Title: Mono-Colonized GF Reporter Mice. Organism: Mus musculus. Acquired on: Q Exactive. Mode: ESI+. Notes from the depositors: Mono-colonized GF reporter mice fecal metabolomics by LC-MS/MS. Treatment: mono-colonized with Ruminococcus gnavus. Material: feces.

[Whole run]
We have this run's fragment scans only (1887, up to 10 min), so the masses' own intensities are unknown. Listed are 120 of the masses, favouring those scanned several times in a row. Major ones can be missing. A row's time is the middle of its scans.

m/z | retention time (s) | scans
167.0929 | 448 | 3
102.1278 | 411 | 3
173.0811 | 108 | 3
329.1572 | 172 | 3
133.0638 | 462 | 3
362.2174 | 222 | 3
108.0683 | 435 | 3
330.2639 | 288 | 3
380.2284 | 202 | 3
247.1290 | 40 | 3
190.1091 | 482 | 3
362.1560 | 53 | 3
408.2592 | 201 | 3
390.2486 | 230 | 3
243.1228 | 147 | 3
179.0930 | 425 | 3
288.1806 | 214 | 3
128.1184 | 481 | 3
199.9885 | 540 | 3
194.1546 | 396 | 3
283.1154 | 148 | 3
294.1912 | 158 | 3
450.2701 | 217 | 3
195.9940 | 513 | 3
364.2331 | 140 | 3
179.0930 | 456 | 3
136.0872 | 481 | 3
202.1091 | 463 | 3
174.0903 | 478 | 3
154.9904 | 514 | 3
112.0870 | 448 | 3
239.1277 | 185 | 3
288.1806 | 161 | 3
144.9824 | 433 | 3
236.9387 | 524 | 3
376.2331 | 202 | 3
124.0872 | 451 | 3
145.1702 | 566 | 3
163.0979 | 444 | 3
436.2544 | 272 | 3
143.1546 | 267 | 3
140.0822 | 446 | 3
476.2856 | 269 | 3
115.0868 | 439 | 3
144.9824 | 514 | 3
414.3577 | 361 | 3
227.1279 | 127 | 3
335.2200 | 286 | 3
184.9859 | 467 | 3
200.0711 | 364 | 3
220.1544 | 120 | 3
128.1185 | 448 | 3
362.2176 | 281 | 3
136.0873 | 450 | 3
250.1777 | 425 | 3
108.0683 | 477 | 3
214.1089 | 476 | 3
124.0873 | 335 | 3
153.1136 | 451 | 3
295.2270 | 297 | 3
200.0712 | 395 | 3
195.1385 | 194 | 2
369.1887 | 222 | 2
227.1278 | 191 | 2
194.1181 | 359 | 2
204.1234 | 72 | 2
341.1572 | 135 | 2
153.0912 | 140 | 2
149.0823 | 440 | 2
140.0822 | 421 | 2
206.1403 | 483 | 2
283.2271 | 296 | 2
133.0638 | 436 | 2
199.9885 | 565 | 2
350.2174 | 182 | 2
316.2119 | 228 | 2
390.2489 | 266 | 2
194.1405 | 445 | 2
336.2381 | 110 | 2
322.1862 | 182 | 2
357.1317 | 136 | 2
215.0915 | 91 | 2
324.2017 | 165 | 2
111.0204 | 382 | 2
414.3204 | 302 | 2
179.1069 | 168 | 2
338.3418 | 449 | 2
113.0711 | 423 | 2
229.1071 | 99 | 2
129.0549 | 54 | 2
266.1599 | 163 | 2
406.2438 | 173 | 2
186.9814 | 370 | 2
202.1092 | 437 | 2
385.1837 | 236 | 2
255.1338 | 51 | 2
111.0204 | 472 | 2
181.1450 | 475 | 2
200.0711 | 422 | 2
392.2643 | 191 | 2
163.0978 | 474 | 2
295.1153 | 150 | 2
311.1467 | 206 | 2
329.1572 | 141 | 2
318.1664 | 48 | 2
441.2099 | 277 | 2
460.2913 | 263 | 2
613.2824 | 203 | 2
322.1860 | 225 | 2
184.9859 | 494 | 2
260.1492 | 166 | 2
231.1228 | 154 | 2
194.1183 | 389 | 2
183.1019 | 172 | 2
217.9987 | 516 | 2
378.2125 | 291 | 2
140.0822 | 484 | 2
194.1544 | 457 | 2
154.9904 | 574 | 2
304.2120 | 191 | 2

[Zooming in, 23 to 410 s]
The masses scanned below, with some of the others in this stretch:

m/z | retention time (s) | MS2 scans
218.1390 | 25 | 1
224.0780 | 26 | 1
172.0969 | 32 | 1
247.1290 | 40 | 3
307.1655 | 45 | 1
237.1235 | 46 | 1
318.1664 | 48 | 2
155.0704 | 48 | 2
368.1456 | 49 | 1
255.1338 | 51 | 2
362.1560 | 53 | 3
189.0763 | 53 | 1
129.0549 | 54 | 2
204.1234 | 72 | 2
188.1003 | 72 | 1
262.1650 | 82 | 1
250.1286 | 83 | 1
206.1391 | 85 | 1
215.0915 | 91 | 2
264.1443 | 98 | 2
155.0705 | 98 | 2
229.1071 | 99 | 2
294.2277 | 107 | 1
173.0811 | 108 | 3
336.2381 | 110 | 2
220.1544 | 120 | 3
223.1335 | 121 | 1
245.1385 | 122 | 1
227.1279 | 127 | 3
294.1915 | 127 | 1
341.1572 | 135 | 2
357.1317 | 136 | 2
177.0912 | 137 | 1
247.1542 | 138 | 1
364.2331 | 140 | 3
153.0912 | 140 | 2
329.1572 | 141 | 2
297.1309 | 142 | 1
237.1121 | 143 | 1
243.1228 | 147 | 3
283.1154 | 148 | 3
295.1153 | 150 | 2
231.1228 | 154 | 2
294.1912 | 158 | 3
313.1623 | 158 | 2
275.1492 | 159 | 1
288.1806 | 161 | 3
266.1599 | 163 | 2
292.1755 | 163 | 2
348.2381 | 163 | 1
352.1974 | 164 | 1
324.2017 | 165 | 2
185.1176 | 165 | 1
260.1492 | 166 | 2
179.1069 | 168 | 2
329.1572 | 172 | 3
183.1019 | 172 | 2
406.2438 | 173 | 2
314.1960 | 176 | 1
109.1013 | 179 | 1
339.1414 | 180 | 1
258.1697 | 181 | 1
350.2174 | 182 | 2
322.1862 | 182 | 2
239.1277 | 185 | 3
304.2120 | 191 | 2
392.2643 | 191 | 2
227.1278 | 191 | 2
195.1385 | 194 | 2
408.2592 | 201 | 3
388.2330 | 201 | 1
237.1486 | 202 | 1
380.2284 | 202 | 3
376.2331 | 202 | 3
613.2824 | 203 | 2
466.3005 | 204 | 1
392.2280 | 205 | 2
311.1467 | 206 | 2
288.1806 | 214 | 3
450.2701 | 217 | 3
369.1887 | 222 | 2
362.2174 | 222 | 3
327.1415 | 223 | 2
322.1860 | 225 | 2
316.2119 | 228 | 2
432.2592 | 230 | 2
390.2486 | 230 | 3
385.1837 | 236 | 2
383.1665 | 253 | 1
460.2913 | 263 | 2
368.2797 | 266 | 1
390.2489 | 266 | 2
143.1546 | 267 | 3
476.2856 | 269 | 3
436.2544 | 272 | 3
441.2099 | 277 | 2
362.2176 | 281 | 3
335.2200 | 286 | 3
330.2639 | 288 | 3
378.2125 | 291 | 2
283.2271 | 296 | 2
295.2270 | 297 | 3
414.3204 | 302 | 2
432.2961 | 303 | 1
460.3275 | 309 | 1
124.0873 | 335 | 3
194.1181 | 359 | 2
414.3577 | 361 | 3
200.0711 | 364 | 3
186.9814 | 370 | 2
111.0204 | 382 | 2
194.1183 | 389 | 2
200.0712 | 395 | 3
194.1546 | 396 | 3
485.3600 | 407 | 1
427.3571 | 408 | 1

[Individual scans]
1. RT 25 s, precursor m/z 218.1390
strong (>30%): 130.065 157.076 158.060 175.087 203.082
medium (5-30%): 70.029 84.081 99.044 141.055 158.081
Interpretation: Ion formula probably C10H20NO4+. Much of the strong signal is not assigned to this ion.

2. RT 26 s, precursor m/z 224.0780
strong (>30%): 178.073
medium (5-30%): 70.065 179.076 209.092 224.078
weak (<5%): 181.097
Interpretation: The ion is C8H10N5O3+. (p = 0.99).
Peaks:
224.078 C8H10N5O3+ (precursor)
178.073 C7H8N5O+ (CH2O2 lost)
70.065 C4H8N+

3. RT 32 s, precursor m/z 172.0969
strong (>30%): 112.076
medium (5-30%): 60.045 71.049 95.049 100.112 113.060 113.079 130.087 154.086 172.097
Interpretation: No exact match. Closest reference: pantothenic acid, CC(C)(CO)C(O)C(=O)NCCC(=O)O ([M+H-2H2O]+ 184.0968), shifted by -12.0000 (-C). Ion formula C8H14NO3+. The formula is firmer than the structure.
Peaks:
172.097 C8H14NO3+ (precursor)
154.086 C8H12NO2+ (H2O lost)
130.087 C6H12NO2+ (C2H2O lost)
113.060 C6H9O2+ (C2H5NO lost)
112.076 C6H10NO+ (C2H4O2 lost)
95.049 C6H7O+ (C2H7NO2 lost)

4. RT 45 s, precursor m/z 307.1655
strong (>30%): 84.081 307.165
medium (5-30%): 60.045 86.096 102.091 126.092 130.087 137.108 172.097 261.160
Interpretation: The ion is C16H23N2O4+. (p = 0.99).
Peaks:
307.165 C16H23N2O4+ (precursor)
261.160 C15H21N2O2+ (CH2O2 lost)
172.097 C8H14NO3+
137.108 C8H13N2+
130.087 C6H12NO2+
126.092 C7H12NO+
102.091 C5H12NO+
86.096 C5H12N+
84.081 C5H10N+
60.045 C2H6NO+

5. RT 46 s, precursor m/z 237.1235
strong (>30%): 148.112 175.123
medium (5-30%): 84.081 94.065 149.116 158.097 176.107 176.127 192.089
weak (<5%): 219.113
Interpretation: The ion is C12H17N2O3+. (p = 1.00).
Peaks:
219.113 C12H15N2O2+ (H2O lost)
176.107 C11H14NO+ (CH3NO2 lost)
175.123 C11H15N2+ (CH2O3 lost)
158.097 C11H12N+ (CH5NO3 lost)
148.112 C10H14N+ (C2H3NO3 lost)
94.065 C6H8N+
84.081 C5H10N+
Structure candidates for C12H18N2O4 [M+H-H2O]+, most likely first:
pyrraline, NC(CCCCn1c(C=O)ccc1CO)C(=O)O: 0.25
other: 0.75

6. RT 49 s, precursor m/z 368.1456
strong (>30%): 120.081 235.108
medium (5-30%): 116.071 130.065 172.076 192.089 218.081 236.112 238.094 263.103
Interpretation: C16H22N3O7+; most likely C16H21N3O7 as [M+H]+. No structure assigned. (p = 0.99).
Peaks:
263.103 C13H15N2O4+
235.108 C12H15N2O3+
218.081 C12H12NO3+
172.076 C11H10NO+
130.065 C9H8N+
120.081 C8H10N+
116.071 C5H10NO2+
Structure candidates for C16H21N3O7 [M+H]+, most likely first:
Asp-Phe-Ser, NC(CC(=O)O)C(=O)NC(Cc1ccccc1)C(=O)NC(CO)C(=O)O: 0.43
Phe-Asp-Ser, NC(Cc1ccccc1)C(=O)NC(CC(=O)O)C(=O)NC(CO)C(=O)O: 0.05
other: 0.52

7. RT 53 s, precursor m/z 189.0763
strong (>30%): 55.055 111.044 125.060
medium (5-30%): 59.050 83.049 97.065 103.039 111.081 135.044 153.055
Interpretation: The ion is C8H13O5+. (p = 0.96).
Peaks:
153.055 C8H9O3+ (2 H2O lost)
135.044 C8H7O2+ (3 H2O lost)
125.060 C7H9O2+ (CH2O2 + H2O lost)
111.081 C7H11O+ (CH2O4 lost)
111.044 C6H7O2+ (C2H6O3 lost)
103.039 C4H7O3+ (C4H6O2 lost)
97.065 C6H9O+ (C2H4O4 lost)
83.049 C5H7O+
59.050 C3H7O+
55.055 C4H7+

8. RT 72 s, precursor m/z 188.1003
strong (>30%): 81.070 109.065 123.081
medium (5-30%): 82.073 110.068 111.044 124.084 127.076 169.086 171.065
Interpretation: C9H15O4+; most likely C9H14O4 as [M+H]+. No structure assigned. The selected precursor is its M+1 isotope peak. (p = 0.77)

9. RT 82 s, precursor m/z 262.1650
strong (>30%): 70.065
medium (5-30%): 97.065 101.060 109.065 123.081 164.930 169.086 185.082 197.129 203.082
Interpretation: The ion is C12H24NO5+. (p = 0.97).
Peaks:
185.082 C9H13O4+
169.086 C9H13O3+
109.065 C7H9O+
101.060 C5H9O2+
97.065 C6H9O+

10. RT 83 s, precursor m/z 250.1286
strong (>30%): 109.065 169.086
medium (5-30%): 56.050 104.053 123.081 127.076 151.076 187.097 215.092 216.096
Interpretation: C10H20NO6+; most likely C10H16O6 as [M+NH4]+. No structure assigned. (p = 0.97).
Peaks:
215.092 C10H15O5+ (H2O + NH3 lost)
187.097 C9H15O4+ (CH5NO2 lost)
169.086 C9H13O3+
151.076 C9H11O2+
127.076 C7H11O2+
109.065 C7H9O+

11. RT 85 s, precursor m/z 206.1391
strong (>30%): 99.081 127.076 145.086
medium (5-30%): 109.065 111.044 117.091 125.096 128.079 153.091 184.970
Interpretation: C9H20NO4+; most likely C9H16O4 as [M+NH4]+. No structure assigned. (p = 0.95).
Peaks:
153.091 C9H13O2+ (2 H2O + NH3 lost)
145.086 C7H13O3+ (C2H7NO lost)
127.076 C7H11O2+
125.096 C8H13O+
117.091 C6H13O2+ (C3H7NO2 lost)
111.044 C6H7O2+
109.065 C7H9O+
99.081 C6H11O+

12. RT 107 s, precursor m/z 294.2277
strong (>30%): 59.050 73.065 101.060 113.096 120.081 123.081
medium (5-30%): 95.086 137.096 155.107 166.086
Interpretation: The ion is C14H32NO5+. (p = 0.96).
Peaks:
155.107 C9H15O2+
137.096 C9H13O+
113.096 C7H13O+
101.060 C5H9O2+
95.086 C7H11+
73.065 C4H9O+
59.050 C3H7O+

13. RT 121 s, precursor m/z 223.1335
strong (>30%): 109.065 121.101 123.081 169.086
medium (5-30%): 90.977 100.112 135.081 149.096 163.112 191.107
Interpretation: The ion is C13H19O3+. (p = 0.98).
Peaks:
191.107 C12H15O2+ (CH4O lost)
169.086 C9H13O3+ (C4H6 lost)
163.112 C11H15O+ (C2H4O2 lost)
149.096 C10H13O+ (C3H6O2 lost)
135.081 C9H11O+ (C4H8O2 lost)
109.065 C7H9O+

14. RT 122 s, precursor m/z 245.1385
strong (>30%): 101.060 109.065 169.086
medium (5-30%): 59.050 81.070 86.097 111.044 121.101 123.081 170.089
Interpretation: Formula only (level 4): C12H20O5, [M+H]+.
Peaks:
169.086 C9H13O3+ (C3H8O2 lost)
111.044 C6H7O2+
109.065 C7H9O+
101.060 C5H9O2+
81.070 C6H9+
59.050 C3H7O+

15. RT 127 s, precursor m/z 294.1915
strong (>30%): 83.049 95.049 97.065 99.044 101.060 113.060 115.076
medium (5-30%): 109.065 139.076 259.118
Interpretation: Ion formula probably C13H28NO6+. (p = 0.59).
Peaks:
139.076 C8H11O2+
115.076 C6H11O2+
113.060 C6H9O2+
109.065 C7H9O+
101.060 C5H9O2+
99.044 C5H7O2+
97.065 C6H9O+
95.049 C6H7O+
83.049 C5H7O+

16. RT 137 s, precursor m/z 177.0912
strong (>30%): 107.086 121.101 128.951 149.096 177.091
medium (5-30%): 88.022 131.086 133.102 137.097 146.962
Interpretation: The ion is C11H13O2+. (p = 0.99).
Peaks:
177.091 C11H13O2+ (precursor)
149.096 C10H13O+ (CO lost)
133.102 C10H13+ (CO2 lost)
131.086 C10H11+ (CH2O2 lost)
107.086 C8H11+ (C3H2O2 lost)

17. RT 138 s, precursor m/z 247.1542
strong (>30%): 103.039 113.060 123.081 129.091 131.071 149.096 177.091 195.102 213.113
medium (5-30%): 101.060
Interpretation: C12H23O5+; most likely C12H22O5 as [M+H]+. No structure assigned. (p = 0.77).
Peaks:
213.113 C11H17O4+
195.102 C11H15O3+
177.091 C11H13O2+
149.096 C10H13O+
131.071 C6H11O3+
129.091 C7H13O2+
113.060 C6H9O2+
103.039 C4H7O3+
101.060 C5H9O2+
Structure candidates for C12H22O5 [M+H]+, most likely first:
CC1CCCC2(O1)OC(CCO)CC(O)C2O: 0.10
other: 0.90

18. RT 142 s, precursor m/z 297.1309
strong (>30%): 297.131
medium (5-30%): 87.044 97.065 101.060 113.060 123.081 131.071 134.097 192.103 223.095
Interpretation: Ion C11H17N6O4+; neutral C11H16N6O4, RDBE 7; structure open.
Peaks:
297.131 C11H17N6O4+ (precursor)
223.095 C8H11N6O2+ (C3H6O2 lost)
131.071 C6H11O3+
113.060 C6H9O2+
101.060 C5H9O2+
97.065 C6H9O+
87.044 C4H7O2+

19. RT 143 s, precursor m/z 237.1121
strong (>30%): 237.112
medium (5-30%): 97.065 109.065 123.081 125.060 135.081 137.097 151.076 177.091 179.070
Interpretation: The ion is C13H17O4+. (p = 0.99).
Peaks:
237.112 C13H17O4+ (precursor)
179.070 C10H11O3+ (C3H6O lost)
177.091 C11H13O2+ (C2H4O2 lost)
151.076 C9H11O2+ (C4H6O2 lost)
137.097 C9H13O+
135.081 C9H11O+
125.060 C7H9O2+
109.065 C7H9O+
97.065 C6H9O+

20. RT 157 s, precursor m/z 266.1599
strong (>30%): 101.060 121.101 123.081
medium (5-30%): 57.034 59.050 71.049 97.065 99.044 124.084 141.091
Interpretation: C11H24NO6+; most likely C11H20O6 as [M+NH4]+. No structure assigned. (p = 0.91).
Peaks:
141.091 C8H13O2+
101.060 C5H9O2+
99.044 C5H7O2+
97.065 C6H9O+
71.049 C4H7O+
59.050 C3H7O+
57.034 C3H5O+

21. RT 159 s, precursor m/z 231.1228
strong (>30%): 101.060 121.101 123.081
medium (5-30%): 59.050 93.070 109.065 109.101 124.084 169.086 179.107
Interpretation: Ion formula probably C11H19O5+. (p = 0.62).
Peaks:
169.086 C9H13O3+ (C2H6O2 lost)
109.101 C8H13+
109.065 C7H9O+
101.060 C5H9O2+
93.070 C7H9+
59.050 C3H7O+

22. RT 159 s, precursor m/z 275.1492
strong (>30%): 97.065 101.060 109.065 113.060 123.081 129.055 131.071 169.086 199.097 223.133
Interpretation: The ion is C13H23O6+. (p = 0.97).
Peaks:
199.097 C10H15O4+ (C3H8O2 lost)
169.086 C9H13O3+
131.071 C6H11O3+
129.055 C6H9O3+
113.060 C6H9O2+
109.065 C7H9O+
101.060 C5H9O2+
97.065 C6H9O+

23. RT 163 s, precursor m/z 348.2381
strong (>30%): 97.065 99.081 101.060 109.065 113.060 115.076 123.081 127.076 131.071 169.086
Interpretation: Ion formula probably C17H34NO6+. (p = 0.80).
Peaks:
169.086 C9H13O3+
131.071 C6H11O3+
127.076 C7H11O2+
115.076 C6H11O2+
113.060 C6H9O2+
109.065 C7H9O+
101.060 C5H9O2+
99.081 C6H11O+
97.065 C6H9O+

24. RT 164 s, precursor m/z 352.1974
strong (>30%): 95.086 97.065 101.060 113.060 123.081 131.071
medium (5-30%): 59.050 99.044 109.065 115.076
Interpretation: C15H30NO8+; most likely C15H26O8 as [M+NH4]+. No structure assigned. (p = 0.91).
Peaks:
131.071 C6H11O3+
115.076 C6H11O2+
113.060 C6H9O2+
109.065 C7H9O+
101.060 C5H9O2+
99.044 C5H7O2+
97.065 C6H9O+
95.086 C7H11+
59.050 C3H7O+

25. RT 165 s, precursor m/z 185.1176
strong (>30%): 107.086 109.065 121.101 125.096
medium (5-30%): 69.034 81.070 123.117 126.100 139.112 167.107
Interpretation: C10H17O3+; most likely C10H16O3 as [M+H]+. No structure assigned. (p = 0.73).
Peaks:
167.107 C10H15O2+ (H2O lost)
139.112 C9H15O+ (CH2O2 lost)
125.096 C8H13O+ (C2H4O2 lost)
123.117 C9H15+ (CH2O3 lost)
109.065 C7H9O+ (C3H8O2 lost)
107.086 C8H11+ (C2H6O3 lost)
81.070 C6H9+
69.034 C4H5O+

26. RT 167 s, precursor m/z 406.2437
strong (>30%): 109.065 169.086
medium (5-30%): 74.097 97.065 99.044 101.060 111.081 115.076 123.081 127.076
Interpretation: C19H36NO8+; most likely C19H32O8 as [M+NH4]+. No structure assigned. (p = 0.97).
Peaks:
169.086 C9H13O3+
127.076 C7H11O2+
115.076 C6H11O2+
111.081 C7H11O+
109.065 C7H9O+
101.060 C5H9O2+
99.044 C5H7O2+
97.065 C6H9O+

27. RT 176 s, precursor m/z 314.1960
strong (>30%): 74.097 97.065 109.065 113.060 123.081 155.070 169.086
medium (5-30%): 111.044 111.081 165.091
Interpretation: The ion is C16H28NO5+. (p = 0.94).
Peaks:
169.086 C9H13O3+
165.091 C10H13O2+
155.070 C8H11O3+
113.060 C6H9O2+
111.081 C7H11O+
111.044 C6H7O2+
109.065 C7H9O+
97.065 C6H9O+

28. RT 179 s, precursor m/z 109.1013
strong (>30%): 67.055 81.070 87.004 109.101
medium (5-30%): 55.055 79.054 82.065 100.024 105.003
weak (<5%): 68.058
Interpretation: The ion is C8H13+. (p = 1.00).
Peaks:
109.101 C8H13+ (precursor)
81.070 C6H9+ (C2H4 lost)
79.054 C6H7+ (C2H6 lost)
67.055 C5H7+ (C3H6 lost)
55.055 C4H7+ (C4H6 lost)

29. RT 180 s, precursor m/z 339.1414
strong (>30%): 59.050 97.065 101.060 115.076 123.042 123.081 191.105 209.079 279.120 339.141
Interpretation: C15H24NaO7+; most likely C15H24O7 as [M+Na]+. No structure assigned. (p = 0.91).
Peaks:
339.141 C15H24NaO7+ (precursor)
279.120 C13H20NaO5+ (C2H4O2 lost)
209.079 C9H14NaO4+
191.105 C10H16NaO2+
123.042 C5H8NaO2+
115.076 C6H11O2+
101.060 C5H9O2+
97.065 C6H9O+
59.050 C3H7O+

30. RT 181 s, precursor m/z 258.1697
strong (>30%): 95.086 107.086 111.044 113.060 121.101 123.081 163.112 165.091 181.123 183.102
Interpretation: Ion formula probably C13H24NO4+. (p = 0.66).
Peaks:
183.102 C10H15O3+ (C3H9NO lost)
181.123 C11H17O2+ (C2H7NO2 lost)
165.091 C10H13O2+
163.112 C11H15O+
113.060 C6H9O2+
111.044 C6H7O2+
107.086 C8H11+
95.086 C7H11+

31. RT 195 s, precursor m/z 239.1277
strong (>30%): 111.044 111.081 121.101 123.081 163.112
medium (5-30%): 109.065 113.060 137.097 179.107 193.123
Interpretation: The ion is C13H19O4+. (p = 0.93).
Peaks:
193.123 C12H17O2+ (CH2O2 lost)
179.107 C11H15O2+ (C2H4O2 lost)
163.112 C11H15O+ (C2H4O3 lost)
137.097 C9H13O+
113.060 C6H9O2+
111.081 C7H11O+
111.044 C6H7O2+
109.065 C7H9O+

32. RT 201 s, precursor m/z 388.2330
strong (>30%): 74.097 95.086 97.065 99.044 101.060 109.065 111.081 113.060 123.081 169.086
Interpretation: The ion is C19H34NO7+. (p = 0.98).
Peaks:
169.086 C9H13O3+
113.060 C6H9O2+
111.081 C7H11O+
109.065 C7H9O+
101.060 C5H9O2+
99.044 C5H7O2+
97.065 C6H9O+
95.086 C7H11+

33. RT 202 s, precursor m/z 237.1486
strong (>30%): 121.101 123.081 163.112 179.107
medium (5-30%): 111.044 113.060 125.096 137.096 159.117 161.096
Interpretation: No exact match. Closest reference: Walleminone, C=C1CC(O)C(O)C(C)C(=O)CC2C1CC2(C)C ([M+H-H2O]+ 235.1693), shifted by +1.9793 (+O -CH2). Ion formula C14H21O3+. The formula is firmer than the structure.
Peaks:
179.107 C11H15O2+ (C3H6O lost)
163.112 C11H15O+ (C3H6O2 lost)
161.096 C11H13O+ (C3H8O2 lost)
159.117 C12H15+ (C2H6O3 lost)
137.096 C9H13O+
125.096 C8H13O+
111.044 C6H7O2+

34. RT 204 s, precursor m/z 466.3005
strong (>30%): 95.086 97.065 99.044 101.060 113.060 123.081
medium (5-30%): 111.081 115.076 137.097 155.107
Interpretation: C22H44NO9+; most likely C22H40O9 as [M+NH4]+. No structure assigned. (p = 0.91).
Peaks:
155.107 C9H15O2+
137.097 C9H13O+
115.076 C6H11O2+
113.060 C6H9O2+
111.081 C7H11O+
101.060 C5H9O2+
99.044 C5H7O2+
97.065 C6H9O+
95.086 C7H11+

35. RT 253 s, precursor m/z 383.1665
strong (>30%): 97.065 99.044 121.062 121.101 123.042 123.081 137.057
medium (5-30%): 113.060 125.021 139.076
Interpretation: C17H28NaO8+; most likely C17H28O8 as [M+Na]+. No structure assigned. (p = 0.85).
Peaks:
139.076 C8H11O2+
137.057 C6H10NaO2+
125.021 C4H6NaO3+
123.042 C5H8NaO2+
121.062 C6H10NaO+
113.060 C6H9O2+
99.044 C5H7O2+
97.065 C6H9O+

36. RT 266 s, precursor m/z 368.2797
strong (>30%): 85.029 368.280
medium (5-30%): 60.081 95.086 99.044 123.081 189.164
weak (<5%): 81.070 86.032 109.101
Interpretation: CAR 14:2, C21H37NO4, [M+H]+; acylcarnitine by its class-specific fragments. The chain is known only by its carbons and double bonds.
Peaks:
368.280 C21H38NO4+ (precursor)
189.164 C14H21+
109.101 C8H13+
99.044 C5H7O2+
95.086 C7H11+
85.029 C4H5O2+
81.070 C6H9+
60.081 C3H10N+

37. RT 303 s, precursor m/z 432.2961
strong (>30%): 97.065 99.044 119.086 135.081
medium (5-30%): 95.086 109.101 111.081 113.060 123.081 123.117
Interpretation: C22H42NO7+; most likely C22H38O7 as [M+NH4]+. No structure assigned. (p = 0.82).
Peaks:
135.081 C9H11O+
123.117 C9H15+
119.086 C9H11+
113.060 C6H9O2+
111.081 C7H11O+
109.101 C8H13+
99.044 C5H7O2+
97.065 C6H9O+
95.086 C7H11+

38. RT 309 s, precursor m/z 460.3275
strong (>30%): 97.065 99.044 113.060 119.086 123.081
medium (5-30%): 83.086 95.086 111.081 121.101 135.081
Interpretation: C24H46NO7+; most likely C24H42O7 as [M+NH4]+. No structure assigned. (p = 0.84).
Peaks:
135.081 C9H11O+
119.086 C9H11+
113.060 C6H9O2+
111.081 C7H11O+
99.044 C5H7O2+
97.065 C6H9O+
95.086 C7H11+
83.086 C6H11+

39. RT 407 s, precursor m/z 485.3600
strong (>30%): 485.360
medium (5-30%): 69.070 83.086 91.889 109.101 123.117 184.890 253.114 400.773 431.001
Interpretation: The ion is C29H50NaO4+. This ion alone may not settle the call.

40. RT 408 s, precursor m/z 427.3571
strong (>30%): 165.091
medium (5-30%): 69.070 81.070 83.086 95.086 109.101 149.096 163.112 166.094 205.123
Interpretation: C29H47O2+; most likely C29H46O2 as [M+H]+. No structure assigned. (p = 0.83). Likely class: Prenol lipids.
Peaks:
205.123 C13H17O2+
165.091 C10H13O2+
163.112 C11H15O+
149.096 C10H13O+
109.101 C8H13+
95.086 C7H11+
83.086 C6H11+
81.070 C6H9+
69.070 C5H9+
Structure candidates for C29H46O2 [M+H]+, most likely first:
CC(C)=CCCC(C)=CCCC(C)CCCC1(C)CCc2c(C)c(O)c(C)c(C)c2O1: 0.49
other: 0.51

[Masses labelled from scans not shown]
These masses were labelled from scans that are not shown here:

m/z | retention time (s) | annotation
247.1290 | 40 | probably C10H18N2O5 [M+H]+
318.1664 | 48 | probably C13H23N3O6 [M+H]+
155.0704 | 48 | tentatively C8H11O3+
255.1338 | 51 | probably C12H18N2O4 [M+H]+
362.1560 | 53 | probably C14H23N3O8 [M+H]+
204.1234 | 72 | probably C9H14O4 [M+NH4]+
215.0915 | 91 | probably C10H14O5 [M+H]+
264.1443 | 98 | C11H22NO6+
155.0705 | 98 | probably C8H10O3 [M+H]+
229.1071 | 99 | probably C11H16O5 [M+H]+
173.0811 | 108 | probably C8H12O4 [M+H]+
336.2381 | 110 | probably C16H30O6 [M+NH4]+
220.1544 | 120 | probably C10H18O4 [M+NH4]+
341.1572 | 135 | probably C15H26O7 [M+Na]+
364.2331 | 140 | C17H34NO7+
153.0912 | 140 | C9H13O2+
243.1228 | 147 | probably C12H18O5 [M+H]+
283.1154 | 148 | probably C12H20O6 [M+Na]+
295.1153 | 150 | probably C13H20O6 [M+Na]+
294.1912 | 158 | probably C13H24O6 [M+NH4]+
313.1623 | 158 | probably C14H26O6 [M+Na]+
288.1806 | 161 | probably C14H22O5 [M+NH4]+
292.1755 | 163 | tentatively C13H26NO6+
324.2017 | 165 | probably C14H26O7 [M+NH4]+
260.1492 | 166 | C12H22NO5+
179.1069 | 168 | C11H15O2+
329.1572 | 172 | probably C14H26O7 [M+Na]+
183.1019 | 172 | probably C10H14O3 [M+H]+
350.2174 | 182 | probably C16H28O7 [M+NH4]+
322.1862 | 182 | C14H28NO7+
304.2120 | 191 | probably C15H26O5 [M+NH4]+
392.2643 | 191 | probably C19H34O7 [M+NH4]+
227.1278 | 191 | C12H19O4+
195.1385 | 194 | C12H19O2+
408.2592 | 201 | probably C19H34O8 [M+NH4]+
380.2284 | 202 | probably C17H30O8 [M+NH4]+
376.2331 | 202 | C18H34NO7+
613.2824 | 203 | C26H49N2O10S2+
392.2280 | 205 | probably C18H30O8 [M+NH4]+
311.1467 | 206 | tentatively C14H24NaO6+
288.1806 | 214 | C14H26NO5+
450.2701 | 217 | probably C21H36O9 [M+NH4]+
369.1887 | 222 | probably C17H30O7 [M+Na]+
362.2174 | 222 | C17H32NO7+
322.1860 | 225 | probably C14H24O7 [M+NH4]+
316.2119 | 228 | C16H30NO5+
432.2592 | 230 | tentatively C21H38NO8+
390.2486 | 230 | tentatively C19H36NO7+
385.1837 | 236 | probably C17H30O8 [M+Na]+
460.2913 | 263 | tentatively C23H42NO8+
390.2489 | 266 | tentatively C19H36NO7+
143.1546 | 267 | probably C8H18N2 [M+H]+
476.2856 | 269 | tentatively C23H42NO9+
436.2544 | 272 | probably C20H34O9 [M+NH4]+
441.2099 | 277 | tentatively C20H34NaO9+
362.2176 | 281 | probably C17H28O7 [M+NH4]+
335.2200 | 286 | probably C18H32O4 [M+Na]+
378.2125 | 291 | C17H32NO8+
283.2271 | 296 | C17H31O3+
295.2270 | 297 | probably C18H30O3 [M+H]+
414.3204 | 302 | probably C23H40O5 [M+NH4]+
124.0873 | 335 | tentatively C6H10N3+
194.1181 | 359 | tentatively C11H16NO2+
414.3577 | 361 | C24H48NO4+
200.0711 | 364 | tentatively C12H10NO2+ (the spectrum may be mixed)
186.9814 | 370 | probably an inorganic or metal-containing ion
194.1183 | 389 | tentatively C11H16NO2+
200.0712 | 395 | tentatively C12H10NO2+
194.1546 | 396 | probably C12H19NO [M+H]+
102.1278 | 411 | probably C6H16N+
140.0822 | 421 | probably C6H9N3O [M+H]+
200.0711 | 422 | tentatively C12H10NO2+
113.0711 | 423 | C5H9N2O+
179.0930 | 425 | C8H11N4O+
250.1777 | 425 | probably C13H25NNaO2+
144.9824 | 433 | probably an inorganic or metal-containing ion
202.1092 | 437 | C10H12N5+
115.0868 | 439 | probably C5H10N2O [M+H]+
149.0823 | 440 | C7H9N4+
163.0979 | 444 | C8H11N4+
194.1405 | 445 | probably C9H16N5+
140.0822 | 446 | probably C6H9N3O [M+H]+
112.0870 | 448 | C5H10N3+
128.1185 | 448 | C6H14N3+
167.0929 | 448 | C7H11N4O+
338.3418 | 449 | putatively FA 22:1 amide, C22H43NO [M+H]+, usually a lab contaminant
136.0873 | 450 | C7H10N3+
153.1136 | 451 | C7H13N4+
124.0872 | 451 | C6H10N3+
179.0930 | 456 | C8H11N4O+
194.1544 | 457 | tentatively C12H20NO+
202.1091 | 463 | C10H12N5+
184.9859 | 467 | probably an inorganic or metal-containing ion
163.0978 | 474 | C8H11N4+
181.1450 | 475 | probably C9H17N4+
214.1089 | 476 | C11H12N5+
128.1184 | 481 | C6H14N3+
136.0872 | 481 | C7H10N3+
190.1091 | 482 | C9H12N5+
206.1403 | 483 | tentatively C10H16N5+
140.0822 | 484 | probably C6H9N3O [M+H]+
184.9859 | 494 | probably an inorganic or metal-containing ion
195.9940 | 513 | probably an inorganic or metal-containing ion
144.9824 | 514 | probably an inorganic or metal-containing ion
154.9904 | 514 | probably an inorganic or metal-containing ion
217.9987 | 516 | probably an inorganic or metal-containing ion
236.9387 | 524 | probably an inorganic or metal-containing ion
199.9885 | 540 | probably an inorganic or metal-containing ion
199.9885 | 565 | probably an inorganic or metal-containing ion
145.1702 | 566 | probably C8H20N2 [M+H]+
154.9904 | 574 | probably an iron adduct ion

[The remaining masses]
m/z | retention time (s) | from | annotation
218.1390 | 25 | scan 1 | tentatively C10H20NO4+ (the spectrum may be mixed)
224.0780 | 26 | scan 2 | C8H10N5O3+
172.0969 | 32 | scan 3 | C8H14NO3+
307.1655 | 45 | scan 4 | C16H23N2O4+
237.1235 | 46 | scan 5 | C12H17N2O3+
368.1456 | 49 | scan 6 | probably C16H21N3O7 [M+H]+
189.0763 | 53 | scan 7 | C8H13O5+
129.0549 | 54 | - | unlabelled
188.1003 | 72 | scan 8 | perhaps an isotope peak of C9H15O4+
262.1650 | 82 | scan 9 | C12H24NO5+
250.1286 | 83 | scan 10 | probably C10H16O6 [M+NH4]+
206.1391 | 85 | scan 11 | probably C9H16O4 [M+NH4]+
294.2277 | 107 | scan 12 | C14H32NO5+
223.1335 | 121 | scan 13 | C13H19O3+
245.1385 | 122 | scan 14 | probably C12H20O5 [M+H]+
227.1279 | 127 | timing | probably [M+H-H2O]+ of the molecule that gives 245.1385 (C12H20O5)
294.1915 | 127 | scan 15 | tentatively C13H28NO6+
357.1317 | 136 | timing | probably [M+K]+ of the molecule that gives 341.1572 (C15H26O7)
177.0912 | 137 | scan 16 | C11H13O2+
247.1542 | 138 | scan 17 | probably C12H22O5 [M+H]+
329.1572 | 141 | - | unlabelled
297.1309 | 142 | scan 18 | C11H17N6O4+
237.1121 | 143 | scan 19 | C13H17O4+
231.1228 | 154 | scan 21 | tentatively C11H19O5+
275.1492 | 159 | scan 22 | C13H23O6+
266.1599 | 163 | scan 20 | probably C11H20O6 [M+NH4]+
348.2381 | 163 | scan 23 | tentatively C17H34NO6+
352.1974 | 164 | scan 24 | probably C15H26O8 [M+NH4]+
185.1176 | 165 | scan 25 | probably C10H16O3 [M+H]+
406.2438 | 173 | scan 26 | probably C19H32O8 [M+NH4]+
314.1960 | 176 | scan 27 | C16H28NO5+
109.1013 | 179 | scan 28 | C8H13+
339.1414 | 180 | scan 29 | probably C15H24O7 [M+Na]+
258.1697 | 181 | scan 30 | tentatively C13H24NO4+
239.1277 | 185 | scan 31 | C13H19O4+
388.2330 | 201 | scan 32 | C19H34NO7+
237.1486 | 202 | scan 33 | C14H21O3+
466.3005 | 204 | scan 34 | probably C22H40O9 [M+NH4]+
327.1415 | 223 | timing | probably [M+Na]+ of the molecule that gives 322.1860 (C14H24O7)
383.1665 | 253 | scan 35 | probably C17H28O8 [M+Na]+
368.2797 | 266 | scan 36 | CAR 14:2, C21H37NO4 [M+H]+
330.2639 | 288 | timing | probably [M+NH4]+ of the molecule that gives 335.2200 (C18H32O4)
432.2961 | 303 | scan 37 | probably C22H38O7 [M+NH4]+
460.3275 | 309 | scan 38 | probably C24H42O7 [M+NH4]+
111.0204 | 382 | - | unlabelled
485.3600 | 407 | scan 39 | probably C29H50NaO4+
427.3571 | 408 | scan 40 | probably C29H46O2 [M+H]+
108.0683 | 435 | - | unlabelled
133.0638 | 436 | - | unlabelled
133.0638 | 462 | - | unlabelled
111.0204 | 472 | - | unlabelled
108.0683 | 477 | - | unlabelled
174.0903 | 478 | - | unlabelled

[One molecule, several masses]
- At 122 s, 2 masses probably come from one molecule, C12H20O5: 245.1385 [M+H]+ and 227.1279 [M+H-H2O]+.
- At 135 s, 2 masses probably come from one molecule, C15H26O7: 341.1572 [M+Na]+ and 357.1317 [M+K]+.
- At 225 s, 2 masses probably come from one molecule, C14H24O7: 322.1860 [M+NH4]+ and 327.1415 [M+Na]+.
- At 286 s, 2 masses probably come from one molecule, C18H32O4: 335.2200 [M+Na]+ and 330.2639 [M+NH4]+.